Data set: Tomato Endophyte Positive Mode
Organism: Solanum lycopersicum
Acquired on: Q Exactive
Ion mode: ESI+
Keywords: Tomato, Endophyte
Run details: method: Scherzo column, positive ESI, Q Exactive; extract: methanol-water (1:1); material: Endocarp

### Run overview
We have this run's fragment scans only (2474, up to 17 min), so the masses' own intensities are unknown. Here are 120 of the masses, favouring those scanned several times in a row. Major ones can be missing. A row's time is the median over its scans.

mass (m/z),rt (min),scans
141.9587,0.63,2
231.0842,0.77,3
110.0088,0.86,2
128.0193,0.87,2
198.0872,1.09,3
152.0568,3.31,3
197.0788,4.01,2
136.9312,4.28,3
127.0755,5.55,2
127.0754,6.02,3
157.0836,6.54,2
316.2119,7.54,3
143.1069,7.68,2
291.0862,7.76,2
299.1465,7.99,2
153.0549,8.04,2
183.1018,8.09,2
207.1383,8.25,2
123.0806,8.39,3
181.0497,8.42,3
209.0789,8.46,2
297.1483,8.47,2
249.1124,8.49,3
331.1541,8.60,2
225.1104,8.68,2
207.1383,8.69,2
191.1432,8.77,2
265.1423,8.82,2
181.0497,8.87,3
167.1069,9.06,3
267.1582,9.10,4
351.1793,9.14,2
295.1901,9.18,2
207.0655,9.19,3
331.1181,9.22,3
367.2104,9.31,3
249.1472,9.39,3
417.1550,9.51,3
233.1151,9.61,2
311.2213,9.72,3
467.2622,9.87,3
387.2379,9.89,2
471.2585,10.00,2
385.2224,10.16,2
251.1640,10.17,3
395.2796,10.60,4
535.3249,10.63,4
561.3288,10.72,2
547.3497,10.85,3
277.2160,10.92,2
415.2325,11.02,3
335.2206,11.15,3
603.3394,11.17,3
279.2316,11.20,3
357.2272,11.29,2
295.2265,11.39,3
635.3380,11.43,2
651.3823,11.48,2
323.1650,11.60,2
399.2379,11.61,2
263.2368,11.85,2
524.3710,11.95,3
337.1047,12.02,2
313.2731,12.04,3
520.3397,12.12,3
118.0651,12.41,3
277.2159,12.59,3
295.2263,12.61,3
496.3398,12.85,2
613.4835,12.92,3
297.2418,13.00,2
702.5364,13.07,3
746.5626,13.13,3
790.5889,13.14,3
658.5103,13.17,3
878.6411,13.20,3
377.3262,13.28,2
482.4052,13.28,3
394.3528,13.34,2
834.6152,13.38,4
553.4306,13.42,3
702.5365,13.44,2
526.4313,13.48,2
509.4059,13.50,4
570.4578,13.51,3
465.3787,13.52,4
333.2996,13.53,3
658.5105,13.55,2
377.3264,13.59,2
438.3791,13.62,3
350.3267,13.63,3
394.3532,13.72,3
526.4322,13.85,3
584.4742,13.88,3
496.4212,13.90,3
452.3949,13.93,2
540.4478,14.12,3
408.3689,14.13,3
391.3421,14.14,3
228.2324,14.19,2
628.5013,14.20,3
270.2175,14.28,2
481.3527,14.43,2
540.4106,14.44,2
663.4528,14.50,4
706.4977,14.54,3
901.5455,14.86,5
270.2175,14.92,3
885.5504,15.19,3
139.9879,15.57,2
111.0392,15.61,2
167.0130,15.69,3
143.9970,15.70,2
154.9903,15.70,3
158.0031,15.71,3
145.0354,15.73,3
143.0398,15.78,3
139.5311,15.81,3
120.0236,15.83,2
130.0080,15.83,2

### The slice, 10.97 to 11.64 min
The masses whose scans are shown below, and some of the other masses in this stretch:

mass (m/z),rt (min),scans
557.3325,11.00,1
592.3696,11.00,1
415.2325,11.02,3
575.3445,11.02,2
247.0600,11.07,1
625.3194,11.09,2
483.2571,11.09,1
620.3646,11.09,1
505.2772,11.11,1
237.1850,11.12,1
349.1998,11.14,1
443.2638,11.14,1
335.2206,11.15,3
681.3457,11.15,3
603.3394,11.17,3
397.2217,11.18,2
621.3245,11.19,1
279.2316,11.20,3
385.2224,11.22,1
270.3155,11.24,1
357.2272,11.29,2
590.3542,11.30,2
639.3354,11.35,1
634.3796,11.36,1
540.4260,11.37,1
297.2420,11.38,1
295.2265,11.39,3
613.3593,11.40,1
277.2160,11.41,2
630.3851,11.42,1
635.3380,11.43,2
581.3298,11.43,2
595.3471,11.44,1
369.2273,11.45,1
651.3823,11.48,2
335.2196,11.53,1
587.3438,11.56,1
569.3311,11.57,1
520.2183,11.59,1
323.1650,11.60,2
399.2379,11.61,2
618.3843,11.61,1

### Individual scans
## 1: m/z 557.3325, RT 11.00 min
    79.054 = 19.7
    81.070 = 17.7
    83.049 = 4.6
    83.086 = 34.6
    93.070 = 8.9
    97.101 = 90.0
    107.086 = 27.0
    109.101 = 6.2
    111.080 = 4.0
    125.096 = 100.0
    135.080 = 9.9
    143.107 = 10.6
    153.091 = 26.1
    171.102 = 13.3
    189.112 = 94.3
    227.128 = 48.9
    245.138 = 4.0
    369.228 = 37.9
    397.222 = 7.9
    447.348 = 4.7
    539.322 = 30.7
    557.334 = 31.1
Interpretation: The ion is C29H49O10+. This ion alone may not settle the call. Confidence 0.96.
Assigned peaks: 557.334 = C29H49O10+ precursor; 539.322 = C29H47O9+ (loss of H2O); 397.222 = C21H33O7+; 369.228 = C20H33O6+; 245.138 = C12H21O5+; 227.128 = C12H19O4+; 189.112 = C9H17O4+; 171.102 = C9H15O3+; 153.091 = C9H13O2+; 143.107 = C8H15O2+; 135.080 = C9H11O+; 125.096 = C8H13O+; 111.080 = C7H11O+; 109.101 = C8H13+; 107.086 = C8H11+; 97.101 = C7H13+; 93.070 = C7H9+; 83.086 = C6H11+; 83.049 = C5H7O+; 81.070 = C6H9+; 79.054 = C6H7+

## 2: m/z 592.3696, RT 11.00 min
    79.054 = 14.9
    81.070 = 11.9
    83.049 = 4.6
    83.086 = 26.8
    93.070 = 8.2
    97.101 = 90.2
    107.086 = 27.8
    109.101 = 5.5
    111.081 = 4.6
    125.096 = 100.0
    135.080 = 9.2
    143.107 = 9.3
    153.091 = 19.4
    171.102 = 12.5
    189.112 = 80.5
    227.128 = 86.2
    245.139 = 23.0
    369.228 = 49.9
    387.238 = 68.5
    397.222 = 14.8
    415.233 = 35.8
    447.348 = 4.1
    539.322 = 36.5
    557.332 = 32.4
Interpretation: C29H54NO11+; most likely C29H50O11 as [M+NH4]+. No structure assigned. Confidence 0.99.
Assigned peaks: 557.332 = C29H49O10+ (loss of H2O + NH3); 539.322 = C29H47O9+ (loss of 2 H2O + NH3); 447.348 = C28H47O4+; 415.233 = C21H35O8+; 387.238 = C20H35O7+; 369.228 = C20H33O6+; 245.139 = C12H21O5+; 227.128 = C12H19O4+; 189.112 = C9H17O4+; 171.102 = C9H15O3+; 153.091 = C9H13O2+; 143.107 = C8H15O2+; 135.080 = C9H11O+; 125.096 = C8H13O+; 111.081 = C7H11O+; 109.101 = C8H13+; 107.086 = C8H11+; 97.101 = C7H13+; 93.070 = C7H9+; 83.086 = C6H11+; 83.049 = C5H7O+; 81.070 = C6H9+; 79.054 = C6H7+

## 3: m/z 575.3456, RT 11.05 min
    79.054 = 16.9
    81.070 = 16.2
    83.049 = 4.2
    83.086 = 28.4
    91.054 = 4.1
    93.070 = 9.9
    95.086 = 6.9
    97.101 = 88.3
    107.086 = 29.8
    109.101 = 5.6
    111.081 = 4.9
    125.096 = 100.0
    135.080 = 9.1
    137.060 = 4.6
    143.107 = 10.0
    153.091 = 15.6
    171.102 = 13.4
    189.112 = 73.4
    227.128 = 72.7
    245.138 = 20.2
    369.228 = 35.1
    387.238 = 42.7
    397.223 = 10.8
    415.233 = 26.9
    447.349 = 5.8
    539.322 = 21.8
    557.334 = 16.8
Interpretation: Appears at about the same time as scan 2, and the two masses fit one molecule, C29H50O11, as [M+NH4]+ there and [M+H]+ here. That would make the ion C29H51O11+.
Assigned peaks: 557.334 = C29H49O10+ (loss of H2O); 539.322 = C29H47O9+ (loss of 2 H2O); 415.233 = C21H35O8+; 397.223 = C21H33O7+; 387.238 = C20H35O7+; 369.228 = C20H33O6+; 245.138 = C12H21O5+; 227.128 = C12H19O4+; 189.112 = C9H17O4+; 171.102 = C9H15O3+; 153.091 = C9H13O2+; 143.107 = C8H15O2+; 137.060 = C8H9O2+; 135.080 = C9H11O+; 125.096 = C8H13O+; 111.081 = C7H11O+; 109.101 = C8H13+; 107.086 = C8H11+; 97.101 = C7H13+; 95.086 = C7H11+; 93.070 = C7H9+; 91.054 = C7H7+; 83.086 = C6H11+; 83.049 = C5H7O+; 81.070 = C6H9+; 79.054 = C6H7+

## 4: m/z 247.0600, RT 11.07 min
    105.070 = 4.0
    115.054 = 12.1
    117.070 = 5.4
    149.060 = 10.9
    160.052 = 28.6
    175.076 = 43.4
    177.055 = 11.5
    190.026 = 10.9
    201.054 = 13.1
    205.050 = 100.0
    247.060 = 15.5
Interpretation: The ion is C13H11O5+. Confidence 1.00.
Assigned peaks: 247.060 = C13H11O5+ precursor; 205.050 = C11H9O4+ (loss of C2H2O); 201.054 = C12H9O3+ (loss of CH2O2); 190.026 = C10H6O4+•; 177.055 = C10H9O3+ (loss of C3H2O2); 175.076 = C11H11O2+ (loss of C2O3); 160.052 = C10H8O2+•; 149.060 = C9H9O2+ (loss of C4H2O3); 117.070 = C9H9+; 115.054 = C9H7+

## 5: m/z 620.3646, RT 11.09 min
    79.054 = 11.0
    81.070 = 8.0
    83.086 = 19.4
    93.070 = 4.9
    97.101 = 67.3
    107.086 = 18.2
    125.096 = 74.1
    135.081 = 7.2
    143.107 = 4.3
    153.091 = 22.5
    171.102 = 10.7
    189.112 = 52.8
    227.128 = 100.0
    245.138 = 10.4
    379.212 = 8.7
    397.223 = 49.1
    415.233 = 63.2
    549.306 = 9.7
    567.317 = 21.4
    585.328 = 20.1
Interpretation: Best ion formula, uncertain: C30H54NO12+.
Assigned peaks: 585.328 = C30H49O11+ (loss of H2O + NH3); 567.317 = C30H47O10+ (loss of 2 H2O + NH3); 549.306 = C30H45O9+; 415.233 = C21H35O8+; 397.223 = C21H33O7+; 245.138 = C12H21O5+; 227.128 = C12H19O4+; 189.112 = C9H17O4+; 171.102 = C9H15O3+; 153.091 = C9H13O2+; 143.107 = C8H15O2+; 135.081 = C9H11O+; 125.096 = C8H13O+; 107.086 = C8H11+; 97.101 = C7H13+; 93.070 = C7H9+; 83.086 = C6H11+; 81.070 = C6H9+; 79.054 = C6H7+

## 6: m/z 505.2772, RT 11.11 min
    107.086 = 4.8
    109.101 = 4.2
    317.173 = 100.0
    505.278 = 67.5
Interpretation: C26H42NaO8+; most likely C26H42O8 as [M+Na]+. No structure assigned. Confidence 0.94.
Assigned peaks: 505.278 = C26H42NaO8+ precursor; 317.173 = C17H26NaO4+; 109.101 = C8H13+; 107.086 = C8H11+

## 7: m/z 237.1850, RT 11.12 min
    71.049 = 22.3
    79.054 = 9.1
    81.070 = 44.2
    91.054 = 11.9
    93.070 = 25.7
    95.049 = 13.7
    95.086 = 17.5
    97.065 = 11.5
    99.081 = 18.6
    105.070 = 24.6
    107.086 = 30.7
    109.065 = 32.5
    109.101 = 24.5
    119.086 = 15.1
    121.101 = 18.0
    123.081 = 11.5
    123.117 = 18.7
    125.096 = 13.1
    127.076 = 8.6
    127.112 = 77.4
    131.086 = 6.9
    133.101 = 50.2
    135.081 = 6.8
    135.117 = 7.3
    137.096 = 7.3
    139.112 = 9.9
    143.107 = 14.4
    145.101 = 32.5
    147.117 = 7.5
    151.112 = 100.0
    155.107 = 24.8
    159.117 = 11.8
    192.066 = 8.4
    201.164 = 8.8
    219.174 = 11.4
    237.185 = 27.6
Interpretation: The ion is C15H25O2+. Confidence 1.00.
Assigned peaks: 237.185 = C15H25O2+ precursor; 219.174 = C15H23O+ (loss of H2O); 201.164 = C15H21+ (loss of 2 H2O); 159.117 = C12H15+; 155.107 = C9H15O2+ (loss of C6H10); 151.112 = C10H15O+ (loss of C5H10O); 147.117 = C11H15+ (loss of C4H10O2); 143.107 = C8H15O2+ (loss of C7H10); 139.112 = C9H15O+ (loss of C6H10O); 137.096 = C9H13O+; 135.117 = C10H15+; 135.081 = C9H11O+; 133.101 = C10H13+; 127.112 = C8H15O+; 127.076 = C7H11O2+; 125.096 = C8H13O+; 123.117 = C9H15+; 123.081 = C8H11O+; 121.101 = C9H13+; 119.086 = C9H11+; 109.101 = C8H13+; 109.065 = C7H9O+; 107.086 = C8H11+; 105.070 = C8H9+; 99.081 = C6H11O+; 97.065 = C6H9O+; 95.086 = C7H11+; 95.049 = C6H7O+; 93.070 = C7H9+; 91.054 = C7H7+; 81.070 = C6H9+; 79.054 = C6H7+; 71.049 = C4H7O+

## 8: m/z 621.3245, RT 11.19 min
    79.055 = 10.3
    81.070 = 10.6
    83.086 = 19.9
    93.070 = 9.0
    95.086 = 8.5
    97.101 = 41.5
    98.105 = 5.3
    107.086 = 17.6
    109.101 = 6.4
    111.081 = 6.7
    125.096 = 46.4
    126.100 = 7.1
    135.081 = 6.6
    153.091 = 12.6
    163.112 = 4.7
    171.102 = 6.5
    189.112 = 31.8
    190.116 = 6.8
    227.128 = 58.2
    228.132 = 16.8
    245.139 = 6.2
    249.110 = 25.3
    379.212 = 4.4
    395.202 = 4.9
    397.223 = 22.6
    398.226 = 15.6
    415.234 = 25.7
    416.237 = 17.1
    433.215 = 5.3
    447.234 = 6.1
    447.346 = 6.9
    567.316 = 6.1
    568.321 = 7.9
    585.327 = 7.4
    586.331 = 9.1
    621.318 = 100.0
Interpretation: Fragments with one fitting formula: 171.102 C9H15O3+, 135.081 C9H11O+, 125.096 C8H13O+, 111.081 C7H11O+, 109.101 C8H13+, 107.086 C8H11+, 97.101 C7H13+, 95.086 C7H11+, 93.070 C7H9+, 83.086 C6H11+, 81.070 C6H9+, 79.055 C6H7+.

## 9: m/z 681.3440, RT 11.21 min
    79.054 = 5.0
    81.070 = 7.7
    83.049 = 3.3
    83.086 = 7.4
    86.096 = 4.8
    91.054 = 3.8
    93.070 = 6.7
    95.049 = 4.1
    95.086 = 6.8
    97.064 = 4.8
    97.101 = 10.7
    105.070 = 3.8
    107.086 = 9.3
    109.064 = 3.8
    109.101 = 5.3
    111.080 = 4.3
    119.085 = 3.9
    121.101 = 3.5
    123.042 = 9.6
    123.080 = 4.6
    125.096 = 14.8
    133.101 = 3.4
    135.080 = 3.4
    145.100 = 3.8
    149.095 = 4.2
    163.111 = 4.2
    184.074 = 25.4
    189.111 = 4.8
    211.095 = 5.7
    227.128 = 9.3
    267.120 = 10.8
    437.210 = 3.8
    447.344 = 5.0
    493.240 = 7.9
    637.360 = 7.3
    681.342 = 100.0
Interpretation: Fragments with one fitting formula: 133.101 C10H13+, 125.096 C8H13O+, 121.101 C9H13+, 119.085 C9H11+, 109.101 C8H13+, 107.086 C8H11+, 105.070 C8H9+, 97.101 C7H13+, 95.086 C7H11+, 93.070 C7H9+, 91.054 C7H7+, 86.096 C5H12N+, 83.086 C6H11+, 83.049 C5H7O+, 81.070 C6H9+, 79.054 C6H7+.

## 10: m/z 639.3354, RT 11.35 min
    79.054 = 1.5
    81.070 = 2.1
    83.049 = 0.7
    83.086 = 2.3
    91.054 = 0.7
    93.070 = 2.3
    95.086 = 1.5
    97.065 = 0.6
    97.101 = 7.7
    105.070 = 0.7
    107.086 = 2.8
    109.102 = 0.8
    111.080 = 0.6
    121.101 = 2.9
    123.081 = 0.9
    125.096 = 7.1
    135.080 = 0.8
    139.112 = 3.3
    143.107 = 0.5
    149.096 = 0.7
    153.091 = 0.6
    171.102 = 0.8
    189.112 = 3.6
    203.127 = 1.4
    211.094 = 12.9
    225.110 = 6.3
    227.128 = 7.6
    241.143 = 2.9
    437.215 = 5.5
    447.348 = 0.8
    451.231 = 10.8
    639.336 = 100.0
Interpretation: C31H52NaO12+; most likely C31H52O12 as [M+Na]+. No structure assigned. Confidence 0.94. Class: Glycerolipids.
Assigned peaks: 639.336 = C31H52NaO12+ precursor; 451.231 = C22H36NaO8+; 447.348 = C28H47O4+; 437.215 = C21H34NaO8+; 241.143 = C13H21O4+; 227.128 = C12H19O4+; 225.110 = C10H18NaO4+; 211.094 = C9H16NaO4+; 203.127 = C10H19O4+; 189.112 = C9H17O4+; 171.102 = C9H15O3+; 153.091 = C9H13O2+; 149.096 = C10H13O+; 143.107 = C8H15O2+; 139.112 = C9H15O+; 135.080 = C9H11O+; 125.096 = C8H13O+; 123.081 = C8H11O+; 121.101 = C9H13+; 111.080 = C7H11O+; 109.102 = C8H13+; 107.086 = C8H11+; 105.070 = C8H9+; 97.101 = C7H13+; 97.065 = C6H9O+; 95.086 = C7H11+; 93.070 = C7H9+; 91.054 = C7H7+; 83.086 = C6H11+; 83.049 = C5H7O+; 81.070 = C6H9+; 79.054 = C6H7+

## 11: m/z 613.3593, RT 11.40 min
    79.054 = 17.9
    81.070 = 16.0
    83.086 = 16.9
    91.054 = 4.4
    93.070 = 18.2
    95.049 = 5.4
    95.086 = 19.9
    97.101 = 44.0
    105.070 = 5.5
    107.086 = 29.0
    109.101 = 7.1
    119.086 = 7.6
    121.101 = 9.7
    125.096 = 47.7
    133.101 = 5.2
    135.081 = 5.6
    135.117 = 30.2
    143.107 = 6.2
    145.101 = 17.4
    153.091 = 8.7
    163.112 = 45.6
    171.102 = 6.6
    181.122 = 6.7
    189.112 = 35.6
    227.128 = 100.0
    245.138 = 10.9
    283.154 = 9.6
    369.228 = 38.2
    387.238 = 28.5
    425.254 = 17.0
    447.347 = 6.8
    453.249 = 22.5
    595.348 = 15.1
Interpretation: C32H53O11+; most likely C32H52O11 as [M+H]+. No structure assigned. Confidence 0.92.
Assigned peaks: 595.348 = C32H51O10+ (loss of H2O); 453.249 = C24H37O8+; 447.347 = C28H47O4+; 425.254 = C23H37O7+; 387.238 = C20H35O7+; 369.228 = C20H33O6+; 283.154 = C15H23O5+; 245.138 = C12H21O5+; 227.128 = C12H19O4+; 189.112 = C9H17O4+; 181.122 = C11H17O2+; 171.102 = C9H15O3+; 163.112 = C11H15O+; 153.091 = C9H13O2+; 145.101 = C11H13+; 143.107 = C8H15O2+; 135.117 = C10H15+; 135.081 = C9H11O+; 133.101 = C10H13+; 125.096 = C8H13O+; 121.101 = C9H13+; 119.086 = C9H11+; 109.101 = C8H13+; 107.086 = C8H11+; 105.070 = C8H9+; 97.101 = C7H13+; 95.086 = C7H11+; 95.049 = C6H7O+; 93.070 = C7H9+; 91.054 = C7H7+; 83.086 = C6H11+; 81.070 = C6H9+; 79.054 = C6H7+

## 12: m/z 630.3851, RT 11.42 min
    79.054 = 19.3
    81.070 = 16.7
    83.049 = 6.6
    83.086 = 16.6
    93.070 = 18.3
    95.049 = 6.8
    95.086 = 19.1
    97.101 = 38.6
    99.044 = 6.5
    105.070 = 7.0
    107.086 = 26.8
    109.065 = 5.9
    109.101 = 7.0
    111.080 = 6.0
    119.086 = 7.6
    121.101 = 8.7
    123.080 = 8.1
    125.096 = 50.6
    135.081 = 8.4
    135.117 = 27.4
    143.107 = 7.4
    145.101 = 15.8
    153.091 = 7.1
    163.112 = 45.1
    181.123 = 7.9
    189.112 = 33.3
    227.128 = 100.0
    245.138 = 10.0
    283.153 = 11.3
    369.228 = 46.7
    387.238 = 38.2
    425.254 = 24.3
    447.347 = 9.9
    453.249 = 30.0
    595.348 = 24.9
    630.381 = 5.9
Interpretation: Elutes with scan 11, and the two masses fit one molecule, C32H52O11, as [M+H]+ there and [M+NH4]+ here. So this ion is probably C32H56NO11+.
Assigned peaks: 630.381 = C32H56NO11+ precursor; 595.348 = C32H51O10+ (loss of H2O + NH3); 453.249 = C24H37O8+; 447.347 = C28H47O4+; 425.254 = C23H37O7+; 387.238 = C20H35O7+; 369.228 = C20H33O6+; 283.153 = C15H23O5+; 245.138 = C12H21O5+; 227.128 = C12H19O4+; 189.112 = C9H17O4+; 181.123 = C11H17O2+; 163.112 = C11H15O+; 153.091 = C9H13O2+; 145.101 = C11H13+; 143.107 = C8H15O2+; 135.117 = C10H15+; 135.081 = C9H11O+; 125.096 = C8H13O+; 123.080 = C8H11O+; 121.101 = C9H13+; 119.086 = C9H11+; 111.080 = C7H11O+; 109.101 = C8H13+; 109.065 = C7H9O+; 107.086 = C8H11+; 105.070 = C8H9+; 99.044 = C5H7O2+; 97.101 = C7H13+; 95.086 = C7H11+; 95.049 = C6H7O+; 93.070 = C7H9+; 83.086 = C6H11+; 83.049 = C5H7O+; 81.070 = C6H9+; 79.054 = C6H7+

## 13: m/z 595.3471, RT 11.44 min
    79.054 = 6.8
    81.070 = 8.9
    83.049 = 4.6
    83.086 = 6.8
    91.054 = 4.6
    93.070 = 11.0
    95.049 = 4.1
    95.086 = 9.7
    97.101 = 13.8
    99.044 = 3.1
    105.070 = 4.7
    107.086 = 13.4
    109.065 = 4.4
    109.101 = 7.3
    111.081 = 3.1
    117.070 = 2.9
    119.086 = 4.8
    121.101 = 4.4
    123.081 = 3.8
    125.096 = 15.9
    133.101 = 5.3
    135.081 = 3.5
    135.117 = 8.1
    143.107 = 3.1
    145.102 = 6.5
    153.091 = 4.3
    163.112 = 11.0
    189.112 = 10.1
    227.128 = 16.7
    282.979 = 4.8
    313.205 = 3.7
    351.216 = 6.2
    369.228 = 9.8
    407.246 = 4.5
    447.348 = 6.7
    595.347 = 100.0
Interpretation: Elutes with scan 11, and the two masses fit one molecule, C32H52O11, as [M+H]+ there and [M+H-H2O]+ here. That would make the ion C32H51O10+.
Assigned peaks: 595.347 = C32H51O10+ precursor; 447.348 = C28H47O4+; 369.228 = C20H33O6+; 351.216 = C20H31O5+; 227.128 = C12H19O4+; 189.112 = C9H17O4+; 163.112 = C11H15O+; 153.091 = C9H13O2+; 145.102 = C11H13+; 143.107 = C8H15O2+; 135.117 = C10H15+; 135.081 = C9H11O+; 133.101 = C10H13+; 125.096 = C8H13O+; 123.081 = C8H11O+; 121.101 = C9H13+; 119.086 = C9H11+; 117.070 = C9H9+; 111.081 = C7H11O+; 109.101 = C8H13+; 109.065 = C7H9O+; 107.086 = C8H11+; 105.070 = C8H9+; 99.044 = C5H7O2+; 97.101 = C7H13+; 95.086 = C7H11+; 95.049 = C6H7O+; 93.070 = C7H9+; 91.054 = C7H7+; 83.086 = C6H11+; 83.049 = C5H7O+; 81.070 = C6H9+; 79.054 = C6H7+

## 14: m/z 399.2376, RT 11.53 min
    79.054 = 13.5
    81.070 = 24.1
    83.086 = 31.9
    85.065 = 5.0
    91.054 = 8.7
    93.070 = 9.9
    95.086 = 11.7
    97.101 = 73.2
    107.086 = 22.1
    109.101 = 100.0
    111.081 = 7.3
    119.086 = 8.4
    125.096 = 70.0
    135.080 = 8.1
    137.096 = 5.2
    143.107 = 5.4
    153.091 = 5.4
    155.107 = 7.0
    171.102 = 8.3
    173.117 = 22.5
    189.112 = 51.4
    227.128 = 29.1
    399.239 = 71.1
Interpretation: The ion is C21H35O7+. Possibly formed in the source. Confidence 0.94.
Assigned peaks: 399.239 = C21H35O7+ precursor; 227.128 = C12H19O4+; 189.112 = C9H17O4+; 173.117 = C9H17O3+; 171.102 = C9H15O3+; 155.107 = C9H15O2+; 153.091 = C9H13O2+; 143.107 = C8H15O2+; 137.096 = C9H13O+; 135.080 = C9H11O+; 125.096 = C8H13O+; 119.086 = C9H11+; 111.081 = C7H11O+; 109.101 = C8H13+; 107.086 = C8H11+; 97.101 = C7H13+; 95.086 = C7H11+; 93.070 = C7H9+; 91.054 = C7H7+; 85.065 = C5H9O+; 83.086 = C6H11+; 81.070 = C6H9+; 79.054 = C6H7+

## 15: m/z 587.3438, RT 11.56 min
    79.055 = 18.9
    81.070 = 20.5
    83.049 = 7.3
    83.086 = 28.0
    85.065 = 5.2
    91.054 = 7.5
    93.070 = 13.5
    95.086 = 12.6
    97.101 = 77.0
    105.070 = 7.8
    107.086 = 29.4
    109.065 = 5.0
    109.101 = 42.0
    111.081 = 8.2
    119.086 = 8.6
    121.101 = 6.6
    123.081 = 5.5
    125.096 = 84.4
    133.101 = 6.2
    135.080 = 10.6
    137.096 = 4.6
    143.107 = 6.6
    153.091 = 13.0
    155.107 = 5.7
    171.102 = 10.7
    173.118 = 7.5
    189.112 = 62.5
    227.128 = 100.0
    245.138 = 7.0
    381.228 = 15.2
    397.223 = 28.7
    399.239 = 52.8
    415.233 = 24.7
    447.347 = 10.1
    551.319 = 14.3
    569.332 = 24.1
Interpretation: Best ion formula, uncertain: C30H51O11+.
Assigned peaks: 569.332 = C30H49O10+ (loss of H2O); 447.347 = C28H47O4+; 415.233 = C21H35O8+; 399.239 = C21H35O7+; 397.223 = C21H33O7+; 381.228 = C21H33O6+; 245.138 = C12H21O5+; 227.128 = C12H19O4+; 189.112 = C9H17O4+; 173.118 = C9H17O3+; 171.102 = C9H15O3+; 155.107 = C9H15O2+; 153.091 = C9H13O2+; 143.107 = C8H15O2+; 137.096 = C9H13O+; 135.080 = C9H11O+; 133.101 = C10H13+; 125.096 = C8H13O+; 123.081 = C8H11O+; 121.101 = C9H13+; 119.086 = C9H11+; 111.081 = C7H11O+; 109.101 = C8H13+; 109.065 = C7H9O+; 107.086 = C8H11+; 105.070 = C8H9+; 97.101 = C7H13+; 95.086 = C7H11+; 93.070 = C7H9+; 91.054 = C7H7+; 85.065 = C5H9O+; 83.086 = C6H11+; 83.049 = C5H7O+; 81.070 = C6H9+; 79.055 = C6H7+

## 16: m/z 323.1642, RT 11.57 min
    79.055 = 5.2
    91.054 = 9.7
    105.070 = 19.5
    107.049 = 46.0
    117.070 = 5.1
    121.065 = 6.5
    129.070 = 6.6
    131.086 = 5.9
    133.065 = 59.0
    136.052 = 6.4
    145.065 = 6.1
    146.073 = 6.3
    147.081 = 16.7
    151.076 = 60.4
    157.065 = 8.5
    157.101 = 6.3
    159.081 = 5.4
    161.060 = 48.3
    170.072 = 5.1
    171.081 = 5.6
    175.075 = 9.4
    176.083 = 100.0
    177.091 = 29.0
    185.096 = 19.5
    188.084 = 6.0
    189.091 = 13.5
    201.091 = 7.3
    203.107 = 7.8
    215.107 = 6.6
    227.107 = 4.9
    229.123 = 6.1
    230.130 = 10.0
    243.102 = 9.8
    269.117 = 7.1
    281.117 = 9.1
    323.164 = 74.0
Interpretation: Formula only (level 4): ion C21H23O3+; adduct uncertain.
Assigned peaks: 323.164 = C21H23O3+ precursor; 281.117 = C18H17O3+ (loss of C3H6); 269.117 = C17H17O3+ (loss of C4H6); 243.102 = C15H15O3+ (loss of C6H8); 229.123 = C15H17O2+ (loss of C6H6O); 227.107 = C15H15O2+ (loss of C6H8O); 215.107 = C14H15O2+; 203.107 = C13H15O2+; 201.091 = C13H13O2+; 189.091 = C12H13O2+; 185.096 = C13H13O+; 177.091 = C11H13O2+; 176.083 = C11H12O2+•; 175.075 = C11H11O2+; 171.081 = C12H11O+; 161.060 = C10H9O2+; 159.081 = C11H11O+; 157.101 = C12H13+; 157.065 = C11H9O+; 151.076 = C9H11O2+; 147.081 = C10H11O+; 145.065 = C10H9O+; 133.065 = C9H9O+; 131.086 = C10H11+; 129.070 = C10H9+; 121.065 = C8H9O+; 117.070 = C9H9+; 107.049 = C7H7O+; 105.070 = C8H9+; 91.054 = C7H7+; 79.055 = C6H7+

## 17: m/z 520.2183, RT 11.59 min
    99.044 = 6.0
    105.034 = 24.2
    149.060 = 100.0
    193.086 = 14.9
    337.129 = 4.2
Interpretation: C26H34NO10+; most likely C26H30O10 as [M+NH4]+. No structure assigned. Confidence 0.96. Class: Benzene and substituted derivatives.
Assigned peaks: 337.129 = C17H21O7+; 193.086 = C11H13O3+; 149.060 = C9H9O2+; 105.034 = C7H5O+; 99.044 = C5H7O2+
Possible structures for C26H30O10 [M+NH4]+ (probability): O=C(CCC(=O)OCCOCCOC(=O)c1ccccc1)OCCOCCOC(=O)c1ccccc1 (in silico), p=0.23; something else, p=0.77

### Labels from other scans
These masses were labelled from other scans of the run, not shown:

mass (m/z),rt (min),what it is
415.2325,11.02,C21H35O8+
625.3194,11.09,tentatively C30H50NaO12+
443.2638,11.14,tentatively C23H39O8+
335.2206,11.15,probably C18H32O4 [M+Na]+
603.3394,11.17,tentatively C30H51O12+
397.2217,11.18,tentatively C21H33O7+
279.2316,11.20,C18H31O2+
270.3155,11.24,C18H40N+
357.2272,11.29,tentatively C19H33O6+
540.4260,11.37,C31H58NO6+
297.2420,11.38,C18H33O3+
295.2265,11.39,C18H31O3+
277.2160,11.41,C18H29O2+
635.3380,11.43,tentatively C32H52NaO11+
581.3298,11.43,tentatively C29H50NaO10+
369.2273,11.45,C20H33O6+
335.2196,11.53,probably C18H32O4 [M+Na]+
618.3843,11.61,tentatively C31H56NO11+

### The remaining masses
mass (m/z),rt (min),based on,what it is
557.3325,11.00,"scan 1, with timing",probably [M+H-H2O]+ of the molecule that gives 592.3696 (C29H50O11)
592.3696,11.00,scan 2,probably C29H50O11 [M+NH4]+
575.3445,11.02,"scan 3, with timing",probably [M+H]+ of the molecule that gives 592.3696 (C29H50O11)
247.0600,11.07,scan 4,C13H11O5+
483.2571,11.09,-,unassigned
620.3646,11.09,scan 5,tentatively C30H54NO12+
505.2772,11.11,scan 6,probably C26H42O8 [M+Na]+
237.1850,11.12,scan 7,C15H25O2+
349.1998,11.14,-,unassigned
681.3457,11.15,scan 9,unassigned
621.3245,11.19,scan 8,unassigned
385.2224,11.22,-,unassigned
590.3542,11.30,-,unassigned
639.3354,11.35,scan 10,probably C31H52O12 [M+Na]+
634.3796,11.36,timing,probably [M+NH4]+ of the molecule that gives 639.3354 (C31H52O12)
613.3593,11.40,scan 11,probably C32H52O11 [M+H]+
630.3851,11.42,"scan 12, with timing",probably [M+NH4]+ of the molecule that gives 613.3593 (C32H52O11)
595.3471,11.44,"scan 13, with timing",probably [M+H-H2O]+ of the molecule that gives 613.3593 (C32H52O11)
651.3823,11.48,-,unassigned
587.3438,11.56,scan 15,tentatively C30H51O11+
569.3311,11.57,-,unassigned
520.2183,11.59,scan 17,probably C26H30O10 [M+NH4]+
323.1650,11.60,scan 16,C21H23O3+
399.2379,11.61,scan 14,C21H35O7+

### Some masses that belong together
- At 11.00 min, 3 masses probably come from one molecule, C29H50O11: 592.3696 [M+NH4]+, 575.3445 [M+H]+ and 557.3325 [M+H-H2O]+.
- At 11.35 min, 2 masses probably come from one molecule, C31H52O12: 639.3354 [M+Na]+ and 634.3796 [M+NH4]+.
- At 11.40 min, 3 masses probably come from one molecule, C32H52O11: 613.3593 [M+H]+, 630.3851 [M+NH4]+ and 595.3471 [M+H-H2O]+.